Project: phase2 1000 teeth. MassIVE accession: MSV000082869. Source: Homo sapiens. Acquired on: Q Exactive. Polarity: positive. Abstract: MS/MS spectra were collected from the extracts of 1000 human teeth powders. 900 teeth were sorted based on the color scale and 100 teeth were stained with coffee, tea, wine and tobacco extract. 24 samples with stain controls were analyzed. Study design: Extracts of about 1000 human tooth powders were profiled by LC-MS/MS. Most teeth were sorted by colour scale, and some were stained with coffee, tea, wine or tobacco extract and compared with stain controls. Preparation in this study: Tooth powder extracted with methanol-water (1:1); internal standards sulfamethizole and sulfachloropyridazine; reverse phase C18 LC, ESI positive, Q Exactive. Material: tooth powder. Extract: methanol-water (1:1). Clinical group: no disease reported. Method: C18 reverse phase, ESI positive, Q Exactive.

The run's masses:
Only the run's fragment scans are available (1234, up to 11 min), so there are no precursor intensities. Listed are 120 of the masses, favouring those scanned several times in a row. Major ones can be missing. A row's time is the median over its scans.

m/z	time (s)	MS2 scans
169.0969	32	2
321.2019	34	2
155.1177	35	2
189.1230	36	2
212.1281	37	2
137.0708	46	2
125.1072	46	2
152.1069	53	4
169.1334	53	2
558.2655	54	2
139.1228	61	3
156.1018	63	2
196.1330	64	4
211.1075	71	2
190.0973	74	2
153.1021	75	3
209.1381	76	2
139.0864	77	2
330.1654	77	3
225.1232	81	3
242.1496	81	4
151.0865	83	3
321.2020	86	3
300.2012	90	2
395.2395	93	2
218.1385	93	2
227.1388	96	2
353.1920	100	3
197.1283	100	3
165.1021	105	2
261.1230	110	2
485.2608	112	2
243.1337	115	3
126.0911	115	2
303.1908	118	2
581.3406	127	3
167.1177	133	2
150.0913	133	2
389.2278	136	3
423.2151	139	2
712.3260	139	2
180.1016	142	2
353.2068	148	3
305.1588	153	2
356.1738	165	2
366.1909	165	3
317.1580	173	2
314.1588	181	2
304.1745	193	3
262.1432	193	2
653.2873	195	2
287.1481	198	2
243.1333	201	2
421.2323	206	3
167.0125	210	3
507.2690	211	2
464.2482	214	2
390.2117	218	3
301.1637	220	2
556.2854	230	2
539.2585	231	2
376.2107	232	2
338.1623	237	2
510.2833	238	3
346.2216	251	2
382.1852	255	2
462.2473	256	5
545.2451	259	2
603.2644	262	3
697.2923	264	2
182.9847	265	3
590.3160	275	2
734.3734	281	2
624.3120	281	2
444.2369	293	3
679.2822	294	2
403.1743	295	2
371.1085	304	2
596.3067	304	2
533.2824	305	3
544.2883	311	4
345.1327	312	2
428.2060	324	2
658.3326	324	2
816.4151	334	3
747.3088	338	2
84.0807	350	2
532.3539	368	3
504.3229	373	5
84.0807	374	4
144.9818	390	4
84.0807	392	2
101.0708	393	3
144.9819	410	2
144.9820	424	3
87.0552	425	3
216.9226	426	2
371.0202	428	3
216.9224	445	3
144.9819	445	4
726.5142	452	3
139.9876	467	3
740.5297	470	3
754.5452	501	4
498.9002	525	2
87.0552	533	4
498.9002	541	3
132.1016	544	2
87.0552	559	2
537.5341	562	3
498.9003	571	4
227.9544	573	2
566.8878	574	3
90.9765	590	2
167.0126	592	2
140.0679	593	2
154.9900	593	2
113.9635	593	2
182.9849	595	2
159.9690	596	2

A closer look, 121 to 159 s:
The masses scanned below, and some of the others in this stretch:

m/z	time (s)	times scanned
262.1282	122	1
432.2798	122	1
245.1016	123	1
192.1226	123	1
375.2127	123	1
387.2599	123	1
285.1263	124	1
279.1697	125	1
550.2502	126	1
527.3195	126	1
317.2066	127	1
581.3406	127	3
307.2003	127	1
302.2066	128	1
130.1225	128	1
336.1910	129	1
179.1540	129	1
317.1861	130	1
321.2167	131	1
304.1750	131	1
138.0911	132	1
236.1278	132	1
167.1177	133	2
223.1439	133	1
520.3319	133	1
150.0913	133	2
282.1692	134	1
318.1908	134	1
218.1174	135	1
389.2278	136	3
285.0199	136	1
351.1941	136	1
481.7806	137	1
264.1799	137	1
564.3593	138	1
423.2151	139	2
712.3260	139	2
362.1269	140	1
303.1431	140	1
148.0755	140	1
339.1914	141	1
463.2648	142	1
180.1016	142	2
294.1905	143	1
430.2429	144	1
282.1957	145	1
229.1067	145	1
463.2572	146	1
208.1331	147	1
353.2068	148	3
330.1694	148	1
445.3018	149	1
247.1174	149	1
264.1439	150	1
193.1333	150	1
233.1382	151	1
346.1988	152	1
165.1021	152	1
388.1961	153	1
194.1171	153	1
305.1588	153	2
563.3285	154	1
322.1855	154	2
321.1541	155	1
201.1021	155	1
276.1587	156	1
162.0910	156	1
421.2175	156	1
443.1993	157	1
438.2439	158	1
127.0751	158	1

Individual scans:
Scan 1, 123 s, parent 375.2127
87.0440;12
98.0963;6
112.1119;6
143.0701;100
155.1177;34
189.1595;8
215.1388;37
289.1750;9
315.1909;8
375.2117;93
Tentative formulas, best first: C17H31N2O7+, score 0.59. If right, neutral C17H30N2O7, [M+H]+. Assuming C17H31N2O7+: fragments: 315.1909 C15H27N2O5+, 289.1750 C13H25N2O5+, 215.1388 C10H19N2O3+, 189.1595 C9H21N2O2+, 155.1177 C8H15N2O+, 143.0701 C7H11O3+, 112.1119 C7H14N+, 98.0963 C6H12N+, 87.0440 C4H7O2+.

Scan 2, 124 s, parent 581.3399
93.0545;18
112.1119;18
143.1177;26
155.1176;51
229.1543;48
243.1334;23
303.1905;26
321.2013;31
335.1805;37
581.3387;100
By mass alone: 112.1119 C7H14N+, 93.0545 C3H9O3+.

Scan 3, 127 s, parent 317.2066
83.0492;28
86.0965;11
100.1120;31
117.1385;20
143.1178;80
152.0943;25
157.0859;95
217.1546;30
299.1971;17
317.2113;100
Neutral losses: H2O to 299.1971. Tentative formulas, best first: C15H29N2O5+, score 0.88. If right, neutral C15H28N2O5, [M+H]+. Assuming C15H29N2O5+: fragments: 299.1971 C15H27N2O4+, 217.1546 C10H21N2O3+, 157.0859 C8H13O3+, 143.1178 C7H15N2O+, 117.1385 C6H17N2+, 100.1120 C6H14N+, 86.0965 C5H12N+, 83.0492 C5H7O+.

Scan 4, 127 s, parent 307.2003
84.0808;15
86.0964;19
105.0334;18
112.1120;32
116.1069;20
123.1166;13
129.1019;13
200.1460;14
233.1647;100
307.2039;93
By mass alone: 123.1166 C9H15+, 112.1120 C7H14N+, 86.0964 C5H12N+, 84.0808 C5H10N+. Tentative formulas, best first: C17H27N2O3+, score 0.26.

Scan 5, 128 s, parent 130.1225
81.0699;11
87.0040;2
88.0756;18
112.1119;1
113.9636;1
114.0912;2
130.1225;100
C7H16NO+; most likely C7H15NO as [M+H]+. No structure assigned. (p = 0.94).
Peak assignments:
  130.1225 = precursor
  114.0912 = C6H12NO+ loss of CH4
  112.1119 = C7H14N+ loss of H2O
  88.0756 = C4H10NO+ loss of C3H6
  81.0699 = C6H9+

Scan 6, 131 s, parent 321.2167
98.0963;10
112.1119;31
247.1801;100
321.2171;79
C18H29N2O3+; most likely C18H28N2O3 as [M+H]+. No structure assigned. (p = 0.91). Class: Benzene and substituted derivatives.
Peak assignments:
  321.2171 = precursor
  247.1801 = C15H23N2O+ loss of C3H6O2
  112.1119 = C7H14N+
  98.0963 = C6H12N+

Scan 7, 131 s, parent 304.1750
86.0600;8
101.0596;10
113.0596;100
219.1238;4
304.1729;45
C14H26NO6+; most likely C14H22O6 as [M+NH4]+. No structure assigned. (p = 0.71).
Peak assignments:
  304.1729 = precursor
  219.1238 = C10H19O5+ loss of C4H7NO
  113.0596 = C6H9O2+
  101.0596 = C5H9O2+
Possible structures for C14H22O6 [M+NH4]+ (probability):
  C=C(C)C(=O)OCCOCCOCCOC(=O)C(=C)C, p=0.48
  other, p=0.52

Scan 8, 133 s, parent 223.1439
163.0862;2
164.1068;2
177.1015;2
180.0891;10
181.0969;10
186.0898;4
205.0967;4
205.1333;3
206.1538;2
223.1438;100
Composition C12H19N2O2+; not identified further. (p = 0.99).
Peak assignments:
  223.1438 = precursor
  205.1333 = C12H17N2O+ loss of H2O
  181.0969 = C9H13N2O2+ loss of C3H6
  180.0891 = C9H12N2O2+•
  177.1015 = C10H13N2O+ loss of C2H6O
  164.1068 = C10H14NO+ loss of C2H5NO
  163.0862 = C9H11N2O+ loss of C3H8O

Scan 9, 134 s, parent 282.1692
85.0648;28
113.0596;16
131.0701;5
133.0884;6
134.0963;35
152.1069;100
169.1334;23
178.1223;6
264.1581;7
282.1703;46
Tentative composition C15H24NO4+. (p = 0.65).
Peak assignments:
  282.1703 = precursor
  264.1581 = C15H22NO3+ loss of H2O
  178.1223 = C11H16NO+
  152.1069 = C9H14NO+
  134.0963 = C9H12N+
  131.0701 = C6H11O3+
  113.0596 = C6H9O2+
  85.0648 = C5H9O+

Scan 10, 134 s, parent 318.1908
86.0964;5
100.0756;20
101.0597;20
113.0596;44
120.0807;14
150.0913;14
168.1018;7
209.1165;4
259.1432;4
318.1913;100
Tentative composition C15H28NO6+. This spectrum alone may not be enough to confirm it. (p = 0.73).
Peak assignments:
  318.1913 = precursor
  209.1165 = C12H17O3+
  168.1018 = C9H14NO2+
  150.0913 = C9H12NO+
  113.0596 = C6H9O2+
  101.0597 = C5H9O2+

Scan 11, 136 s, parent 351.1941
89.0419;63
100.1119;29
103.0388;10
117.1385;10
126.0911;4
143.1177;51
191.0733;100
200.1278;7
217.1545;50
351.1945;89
Tentative composition C15H31N2O5S+. (p = 0.60).
Peak assignments:
  351.1945 = precursor
  217.1545 = C10H21N2O3+
  200.1278 = C10H18NO3+
  191.0733 = C8H15O3S+
  143.1177 = C7H15N2O+
  126.0911 = C7H12NO+
  117.1385 = C6H17N2+
  103.0388 = C4H7O3+
  100.1119 = C6H14N+
  89.0419 = C4H9S+

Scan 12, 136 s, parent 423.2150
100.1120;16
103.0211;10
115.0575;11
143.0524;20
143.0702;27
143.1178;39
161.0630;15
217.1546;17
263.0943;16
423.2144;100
By mass alone: 100.1120 C6H14N+. Tentative formulas, best first: C18H35N2O7S+, score 0.47.

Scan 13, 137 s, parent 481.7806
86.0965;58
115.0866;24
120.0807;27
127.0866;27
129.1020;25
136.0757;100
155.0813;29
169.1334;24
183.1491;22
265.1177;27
By mass alone: 120.0807 C8H10N+, 115.0866 C5H11N2O+, 86.0965 C5H12N+.

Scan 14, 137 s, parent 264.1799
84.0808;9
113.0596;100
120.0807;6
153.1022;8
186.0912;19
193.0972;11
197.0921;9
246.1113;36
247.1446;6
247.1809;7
By mass alone: 120.0807 C8H10N+, 84.0808 C5H10N+.

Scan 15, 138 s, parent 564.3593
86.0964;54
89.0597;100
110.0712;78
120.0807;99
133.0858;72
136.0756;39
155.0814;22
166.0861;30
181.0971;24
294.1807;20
Composition C24H54NO13+; not identified further. A better scan would help confirm this. (p = 0.92).
Peak assignments:
  294.1807 = C17H26O4+•
  166.0861 = C9H12NO2+
  133.0858 = C6H13O3+
  89.0597 = C4H9O2+

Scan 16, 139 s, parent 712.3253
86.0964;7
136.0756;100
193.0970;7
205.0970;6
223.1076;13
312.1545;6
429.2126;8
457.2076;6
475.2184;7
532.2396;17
C34H46N7O10+; most likely C34H45N7O10 as [M+H]+. No structure assigned. (p = 0.88).
Peak assignments:
  532.2396 = C25H34N5O8+
  475.2184 = C23H31N4O7+
  223.1076 = C11H15N2O3+
  205.0970 = C11H13N2O2+
  193.0970 = C10H13N2O2+
  136.0756 = C8H10NO+
  86.0964 = C5H12N+
Possible structures for C34H45N7O10 [M+H]+ (probability):
  CC(C)CC(NC(=O)C1CCC(=O)N1)C(=O)NC(CO)C(=O)NC(Cc1ccc(O)cc1)C(=O)NCC(=O)NC(Cc1ccc(O)cc1)C(N)=O (in silico), p=0.11
  CCC(C)C(NC(=O)C1CCC(=O)N1)C(=O)NC(CO)C(=O)NC(Cc1ccc(O)cc1)C(=O)NCC(=O)NC(Cc1ccc(O)cc1)C(N)=O (in silico), p=0.03
  other, p=0.86

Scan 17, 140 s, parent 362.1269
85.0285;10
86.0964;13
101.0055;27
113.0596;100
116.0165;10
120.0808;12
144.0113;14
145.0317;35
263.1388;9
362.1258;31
By mass alone: 120.0808 C8H10N+, 86.0964 C5H12N+, 85.0285 C4H5O2+.

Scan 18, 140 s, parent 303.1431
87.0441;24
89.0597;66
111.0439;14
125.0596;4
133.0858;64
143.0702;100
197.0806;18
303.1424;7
Tentative composition C14H23O7+. (p = 0.53).
Peak assignments:
  303.1424 = precursor
  197.0806 = C10H13O4+
  143.0702 = C7H11O3+
  133.0858 = C6H13O3+
  125.0596 = C7H9O2+
  111.0439 = C6H7O2+
  89.0597 = C4H9O2+
  87.0441 = C4H7O2+

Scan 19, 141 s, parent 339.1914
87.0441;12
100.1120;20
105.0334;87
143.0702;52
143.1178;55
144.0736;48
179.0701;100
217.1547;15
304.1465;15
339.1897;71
Tentative composition C17H27N2O5+. (p = 0.58).
Peak assignments:
  339.1897 = precursor
  217.1547 = C10H21N2O3+
  179.0701 = C10H11O3+
  143.1178 = C7H15N2O+
  143.0702 = C7H11O3+
  105.0334 = C7H5O+
  100.1120 = C6H14N+
  87.0441 = C4H7O2+

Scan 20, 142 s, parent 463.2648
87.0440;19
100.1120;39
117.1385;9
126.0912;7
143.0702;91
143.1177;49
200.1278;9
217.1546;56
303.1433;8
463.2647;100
Tentative formulas, best first: C21H39N2O9+, score 0.59. If right, neutral C21H38N2O9, [M+H]+. Assuming C21H39N2O9+: assigned ions: 303.1433 C14H23O7+, 217.1546 C10H21N2O3+, 200.1278 C10H18NO3+, 143.1177 C7H15N2O+, 143.0702 C7H11O3+, 126.0912 C7H12NO+, 117.1385 C6H17N2+, 100.1120 C6H14N+, 87.0440 C4H7O2+.

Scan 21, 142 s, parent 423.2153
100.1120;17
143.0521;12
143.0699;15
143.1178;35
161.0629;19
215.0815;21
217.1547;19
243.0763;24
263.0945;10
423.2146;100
By mass alone: 100.1120 C6H14N+. Tentative formulas, best first: C18H35N2O7S+, score 0.47.

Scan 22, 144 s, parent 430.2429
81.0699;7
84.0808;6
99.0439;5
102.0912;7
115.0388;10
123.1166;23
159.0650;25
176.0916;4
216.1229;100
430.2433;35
Likely COC(=O)CCC(=O)OCCN1C(C)(C)CC(OC(=O)CCC(=O)OC)CC1(C)C (C21H35NO8, [M+H]+). (p = 0.78). Class: Carboxylic acids and derivatives.
Peak assignments:
  430.2433 = precursor
  216.1229 = C10H18NO4+
  176.0916 = C7H14NO4+
  159.0650 = C7H11O4+
  123.1166 = C9H15+
  115.0388 = C5H7O3+
  102.0912 = C5H12NO+
  99.0439 = C5H7O2+
  84.0808 = C5H10N+ tetrahydropyridinium (piperidine type)
  81.0699 = C6H9+
Possible structures for C21H35NO8 [M+H]+ (probability):
  COC(=O)CCC(=O)OCCN1C(C)(C)CC(OC(=O)CCC(=O)OC)CC1(C)C, p=0.78
  other, p=0.22

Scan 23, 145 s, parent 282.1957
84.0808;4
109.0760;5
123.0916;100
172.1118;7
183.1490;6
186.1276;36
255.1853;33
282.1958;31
Composition C18H24N3+; not identified further. A better scan would help confirm this. (p = 0.94).
Peak assignments:
  282.1958 = precursor
  255.1853 = C17H23N2+ loss of HCN
  186.1276 = C13H16N+ loss of C5H8N2
  172.1118 = C12H14N+
  123.0916 = C7H11N2+
  109.0760 = C6H9N2+
  84.0808 = C5H10N+

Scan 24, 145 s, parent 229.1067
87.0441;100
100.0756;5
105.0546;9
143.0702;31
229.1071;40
C11H17O5+; most likely C11H16O5 as [M+H]+. No structure assigned. A better scan would help confirm this. (p = 0.73).
Peak assignments:
  229.1071 = precursor
  143.0702 = C7H11O3+ loss of C4H6O2
  105.0546 = C4H9O3+
  87.0441 = C4H7O2+

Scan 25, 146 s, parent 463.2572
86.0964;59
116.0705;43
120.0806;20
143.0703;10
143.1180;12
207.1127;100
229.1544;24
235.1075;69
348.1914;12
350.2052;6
C23H35N4O6+; most likely C23H34N4O6 as [M+H]+. No structure assigned. (p = 0.98). Class: Polypeptides.
Peak assignments:
  350.2052 = C18H28N3O4+
  348.1914 = C18H26N3O4+
  235.1075 = C12H15N2O3+
  229.1544 = C11H21N2O3+
  207.1127 = C11H15N2O2+
  143.1180 = C7H15N2O+
  143.0703 = C7H11O3+
  120.0806 = C8H10N+
  116.0705 = C5H10NO2+
  86.0964 = C5H12N+
Possible structures for C23H34N4O6 [M+H]+ (probability):
  CCC(C)C(NC(=O)C(Cc1ccccc1)NC(=O)C(N)CO)C(=O)N1CCCC1C(=O)O (in silico), p=0.07
  CC(C)CC(NC(=O)C(Cc1ccccc1)NC(=O)C(N)CO)C(=O)N1CCCC1C(=O)O (in silico), p=0.07
  other, p=0.86

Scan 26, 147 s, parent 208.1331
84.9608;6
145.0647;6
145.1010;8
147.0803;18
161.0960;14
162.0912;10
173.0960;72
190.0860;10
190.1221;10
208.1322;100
Composition C12H18NO2+; not identified further. (p = 1.00).
Peak assignments:
  208.1322 = precursor
  190.1221 = C12H16NO+ loss of H2O
  173.0960 = C12H13O+ loss of H2O + NH3
  162.0912 = C10H12NO+ loss of C2H6O
  161.0960 = C11H13O+ loss of CH5NO
  147.0803 = C10H11O+ loss of C2H7NO
  145.1010 = C11H13+ loss of CH5NO2
  145.0647 = C10H9O+

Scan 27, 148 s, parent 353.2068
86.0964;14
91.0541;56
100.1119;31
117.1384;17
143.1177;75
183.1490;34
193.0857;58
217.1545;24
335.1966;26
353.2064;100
C18H29N2O5+; most likely C18H28N2O5 as [M+H]+. No structure assigned. (p = 0.98). Class: Benzene and substituted derivatives.
Peak assignments:
  353.2064 = precursor
  335.1966 = C18H27N2O4+ loss of H2O
  217.1545 = C10H21N2O3+
  193.0857 = C11H13O3+
  183.1490 = C10H19N2O+
  143.1177 = C7H15N2O+
  117.1384 = C6H17N2+
  100.1119 = C6H14N+
  91.0541 = C7H7+
  86.0964 = C5H12N+

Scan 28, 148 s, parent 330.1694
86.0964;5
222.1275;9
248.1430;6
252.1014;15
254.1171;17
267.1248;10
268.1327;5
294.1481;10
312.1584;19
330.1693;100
C19H24NO4+; most likely C19H23NO4 as [M+H]+. No structure assigned. (p = 0.97).
Peak assignments:
  330.1693 = precursor
  312.1584 = C19H22NO3+ loss of H2O
  294.1481 = C19H20NO2+ loss of 2 H2O
  268.1327 = C17H18NO2+ loss of C2H6O2
  267.1248 = C17H17NO2+•
  254.1171 = C16H16NO2+ loss of C3H8O2
  252.1014 = C16H14NO2+
  248.1430 = C18H18N+
  222.1275 = C16H16N+
  86.0964 = C5H12N+

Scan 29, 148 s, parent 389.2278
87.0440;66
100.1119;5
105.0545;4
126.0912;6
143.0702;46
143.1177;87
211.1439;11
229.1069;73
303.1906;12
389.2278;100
By mass alone: 100.1119 C6H14N+, 87.0440 C4H7O2+. Tentative formulas, best first: C18H33N2O7+, score 0.32.

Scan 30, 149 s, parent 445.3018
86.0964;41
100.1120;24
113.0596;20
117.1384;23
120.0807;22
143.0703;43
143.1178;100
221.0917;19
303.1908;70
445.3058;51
By mass alone: 120.0807 C8H10N+, 117.1384 C6H17N2+, 100.1120 C6H14N+, 86.0964 C5H12N+.

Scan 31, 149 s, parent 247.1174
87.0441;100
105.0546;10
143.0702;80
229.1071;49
Composition C11H19O6+; not identified further. (p = 0.99).
Peak assignments:
  229.1071 = C11H17O5+ loss of H2O
  143.0702 = C7H11O3+
  105.0546 = C4H9O3+
  87.0441 = C4H7O2+

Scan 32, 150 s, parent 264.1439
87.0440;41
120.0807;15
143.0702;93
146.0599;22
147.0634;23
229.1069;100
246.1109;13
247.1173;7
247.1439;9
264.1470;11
Tentative composition C11H22NO6+. (p = 0.58).
Peak assignments:
  264.1470 = precursor
  247.1173 = C11H19O6+ loss of NH3
  229.1069 = C11H17O5+ loss of H2O + NH3
  146.0599 = C9H8NO+
  143.0702 = C7H11O3+
  120.0807 = C8H10N+
  87.0440 = C4H7O2+

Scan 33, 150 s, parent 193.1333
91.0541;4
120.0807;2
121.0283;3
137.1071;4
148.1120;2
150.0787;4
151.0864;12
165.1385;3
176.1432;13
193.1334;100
C11H17N2O+; most likely C11H16N2O as [M+H]+. No structure assigned. (p = 0.83).
Peak assignments:
  193.1334 = precursor
  165.1385 = C10H17N2+ loss of CO
  151.0864 = C8H11N2O+ loss of C3H6
  150.0787 = C8H10N2O+•
  148.1120 = C10H14N+ loss of CH3NO
  137.1071 = C8H13N2+ loss of C3H4O
  120.0807 = C8H10N+ loss of C3H7NO
  91.0541 = C7H7+
Possible structures for C11H16N2O [M+H]+ (probability):
  Le-pyrrolopyrazine B, CC(C)Cc1ncc2n(c1=O)CCC2, p=0.19
  3-propan-2-yl-3,4,6,7-tetrahydro-1H-quinoxalin-2-one, CC(C)C1NC2=CCCC=C2NC1=O, p=0.03
  other, p=0.78

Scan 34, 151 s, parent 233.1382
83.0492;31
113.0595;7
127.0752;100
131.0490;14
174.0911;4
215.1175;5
C11H21O5+; most likely C11H20O5 as [M+H]+. No structure assigned. (p = 0.98).
Peak assignments:
  131.0490 = C9H7O+
  127.0752 = C7H11O2+
  113.0595 = C6H9O2+
  83.0492 = C5H7O+
Possible structures for C11H20O5 [M+H]+ (probability):
  2-[2-(2-hydroxyethoxy)ethoxy]ethyl 3-methylbut-2-enoate, CC(C)=CC(=O)OCCOCCOCCO, p=0.28
  2-[2-(2-hydroxyethoxy)ethoxy]ethyl 2-methylbut-2-enoate, CC=C(C)C(=O)OCCOCCOCCO, p=0.18
  other, p=0.54

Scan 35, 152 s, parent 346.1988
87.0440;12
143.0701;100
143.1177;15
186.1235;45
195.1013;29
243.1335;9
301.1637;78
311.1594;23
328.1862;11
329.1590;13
By mass alone: 87.0440 C4H7O2+. Tentative formulas, best first: C15H28N3O6+, score 0.33.

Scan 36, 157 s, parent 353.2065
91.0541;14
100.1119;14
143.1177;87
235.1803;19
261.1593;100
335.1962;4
C18H29N2O5+; most likely C18H28N2O5 as [M+H]+. No structure assigned. (p = 0.81).
Peak assignments:
  335.1962 = C18H27N2O4+ loss of H2O
  261.1593 = C15H21N2O2+ loss of C3H8O3
  235.1803 = C14H23N2O+
  143.1177 = C7H15N2O+
  100.1119 = C6H14N+
  91.0541 = C7H7+
Possible structures for C18H28N2O5 [M+H]+ (probability):
  OCCN1CCN(CC(O)COCC2COc3ccccc3O2)CC1, p=0.35
  other, p=0.65

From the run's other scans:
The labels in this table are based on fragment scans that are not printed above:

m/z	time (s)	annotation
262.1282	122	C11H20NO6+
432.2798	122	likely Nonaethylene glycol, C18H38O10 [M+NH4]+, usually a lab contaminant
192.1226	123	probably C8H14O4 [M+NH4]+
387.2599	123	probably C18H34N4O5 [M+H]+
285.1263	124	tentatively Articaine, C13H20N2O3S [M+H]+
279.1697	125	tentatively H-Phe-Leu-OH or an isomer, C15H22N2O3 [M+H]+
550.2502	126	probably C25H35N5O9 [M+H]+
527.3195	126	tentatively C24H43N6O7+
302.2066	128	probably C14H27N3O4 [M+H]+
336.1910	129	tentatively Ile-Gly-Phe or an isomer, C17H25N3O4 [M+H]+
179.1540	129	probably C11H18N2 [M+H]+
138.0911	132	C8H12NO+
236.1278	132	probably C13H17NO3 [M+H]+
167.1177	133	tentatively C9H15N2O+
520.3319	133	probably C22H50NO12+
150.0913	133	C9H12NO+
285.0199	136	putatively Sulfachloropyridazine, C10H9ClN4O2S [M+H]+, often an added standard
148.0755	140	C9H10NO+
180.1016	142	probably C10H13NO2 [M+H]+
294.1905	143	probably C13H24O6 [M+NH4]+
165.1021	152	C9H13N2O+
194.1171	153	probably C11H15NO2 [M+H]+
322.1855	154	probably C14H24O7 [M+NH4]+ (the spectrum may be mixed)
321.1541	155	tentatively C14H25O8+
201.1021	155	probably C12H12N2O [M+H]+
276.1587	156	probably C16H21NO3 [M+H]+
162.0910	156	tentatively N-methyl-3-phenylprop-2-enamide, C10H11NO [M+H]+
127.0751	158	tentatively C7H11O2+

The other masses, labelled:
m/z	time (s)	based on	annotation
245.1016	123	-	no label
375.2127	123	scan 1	no label
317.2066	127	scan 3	no label
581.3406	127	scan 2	no label
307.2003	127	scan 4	no label
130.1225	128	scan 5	probably C7H15NO [M+H]+
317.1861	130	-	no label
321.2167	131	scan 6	probably C18H28N2O3 [M+H]+
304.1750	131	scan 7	probably C14H22O6 [M+NH4]+
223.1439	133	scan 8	C12H19N2O2+
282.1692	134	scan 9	tentatively C15H24NO4+
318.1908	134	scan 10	tentatively C15H28NO6+
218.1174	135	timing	probably [M+H-H2O]+ of the molecule that gives 236.1278 (C13H17NO3)
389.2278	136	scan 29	no label
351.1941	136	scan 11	tentatively C15H31N2O5S+
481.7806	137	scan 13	no label
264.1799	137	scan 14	no label
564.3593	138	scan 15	probably C24H54NO13+
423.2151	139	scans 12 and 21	no label
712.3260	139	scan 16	probably C34H45N7O10 [M+H]+
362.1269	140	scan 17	no label
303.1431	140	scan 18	tentatively C14H23O7+
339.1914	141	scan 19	tentatively C17H27N2O5+
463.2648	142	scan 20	no label
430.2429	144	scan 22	likely COC(=O)CCC(=O)OCCN1C(C)(C)CC(OC(=O)CCC(=O)OC)CC1(C)C, C21H35NO8 [M+H]+, usually a lab contaminant
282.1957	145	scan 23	probably C18H24N3+
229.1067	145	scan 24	probably C11H16O5 [M+H]+
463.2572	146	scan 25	probably C23H34N4O6 [M+H]+
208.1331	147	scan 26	C12H18NO2+
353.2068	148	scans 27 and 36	probably C18H28N2O5 [M+H]+
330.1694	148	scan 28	probably C19H23NO4 [M+H]+
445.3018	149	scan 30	no label
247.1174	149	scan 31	C11H19O6+
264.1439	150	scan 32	tentatively C11H22NO6+
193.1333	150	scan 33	probably C11H16N2O [M+H]+
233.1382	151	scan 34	probably C11H20O5 [M+H]+
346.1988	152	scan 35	no label
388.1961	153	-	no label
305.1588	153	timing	probably [M+H]+ of the molecule that gives 322.1855 (C14H24O7)
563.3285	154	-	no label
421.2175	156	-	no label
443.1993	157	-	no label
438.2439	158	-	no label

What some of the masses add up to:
- At 132 s, 2 masses probably come from one molecule, C13H17NO3: 236.1278 [M+H]+ and 218.1174 [M+H-H2O]+.
- At 154 s, 2 masses probably come from one molecule, C14H24O7: 322.1855 [M+NH4]+ and 305.1588 [M+H]+.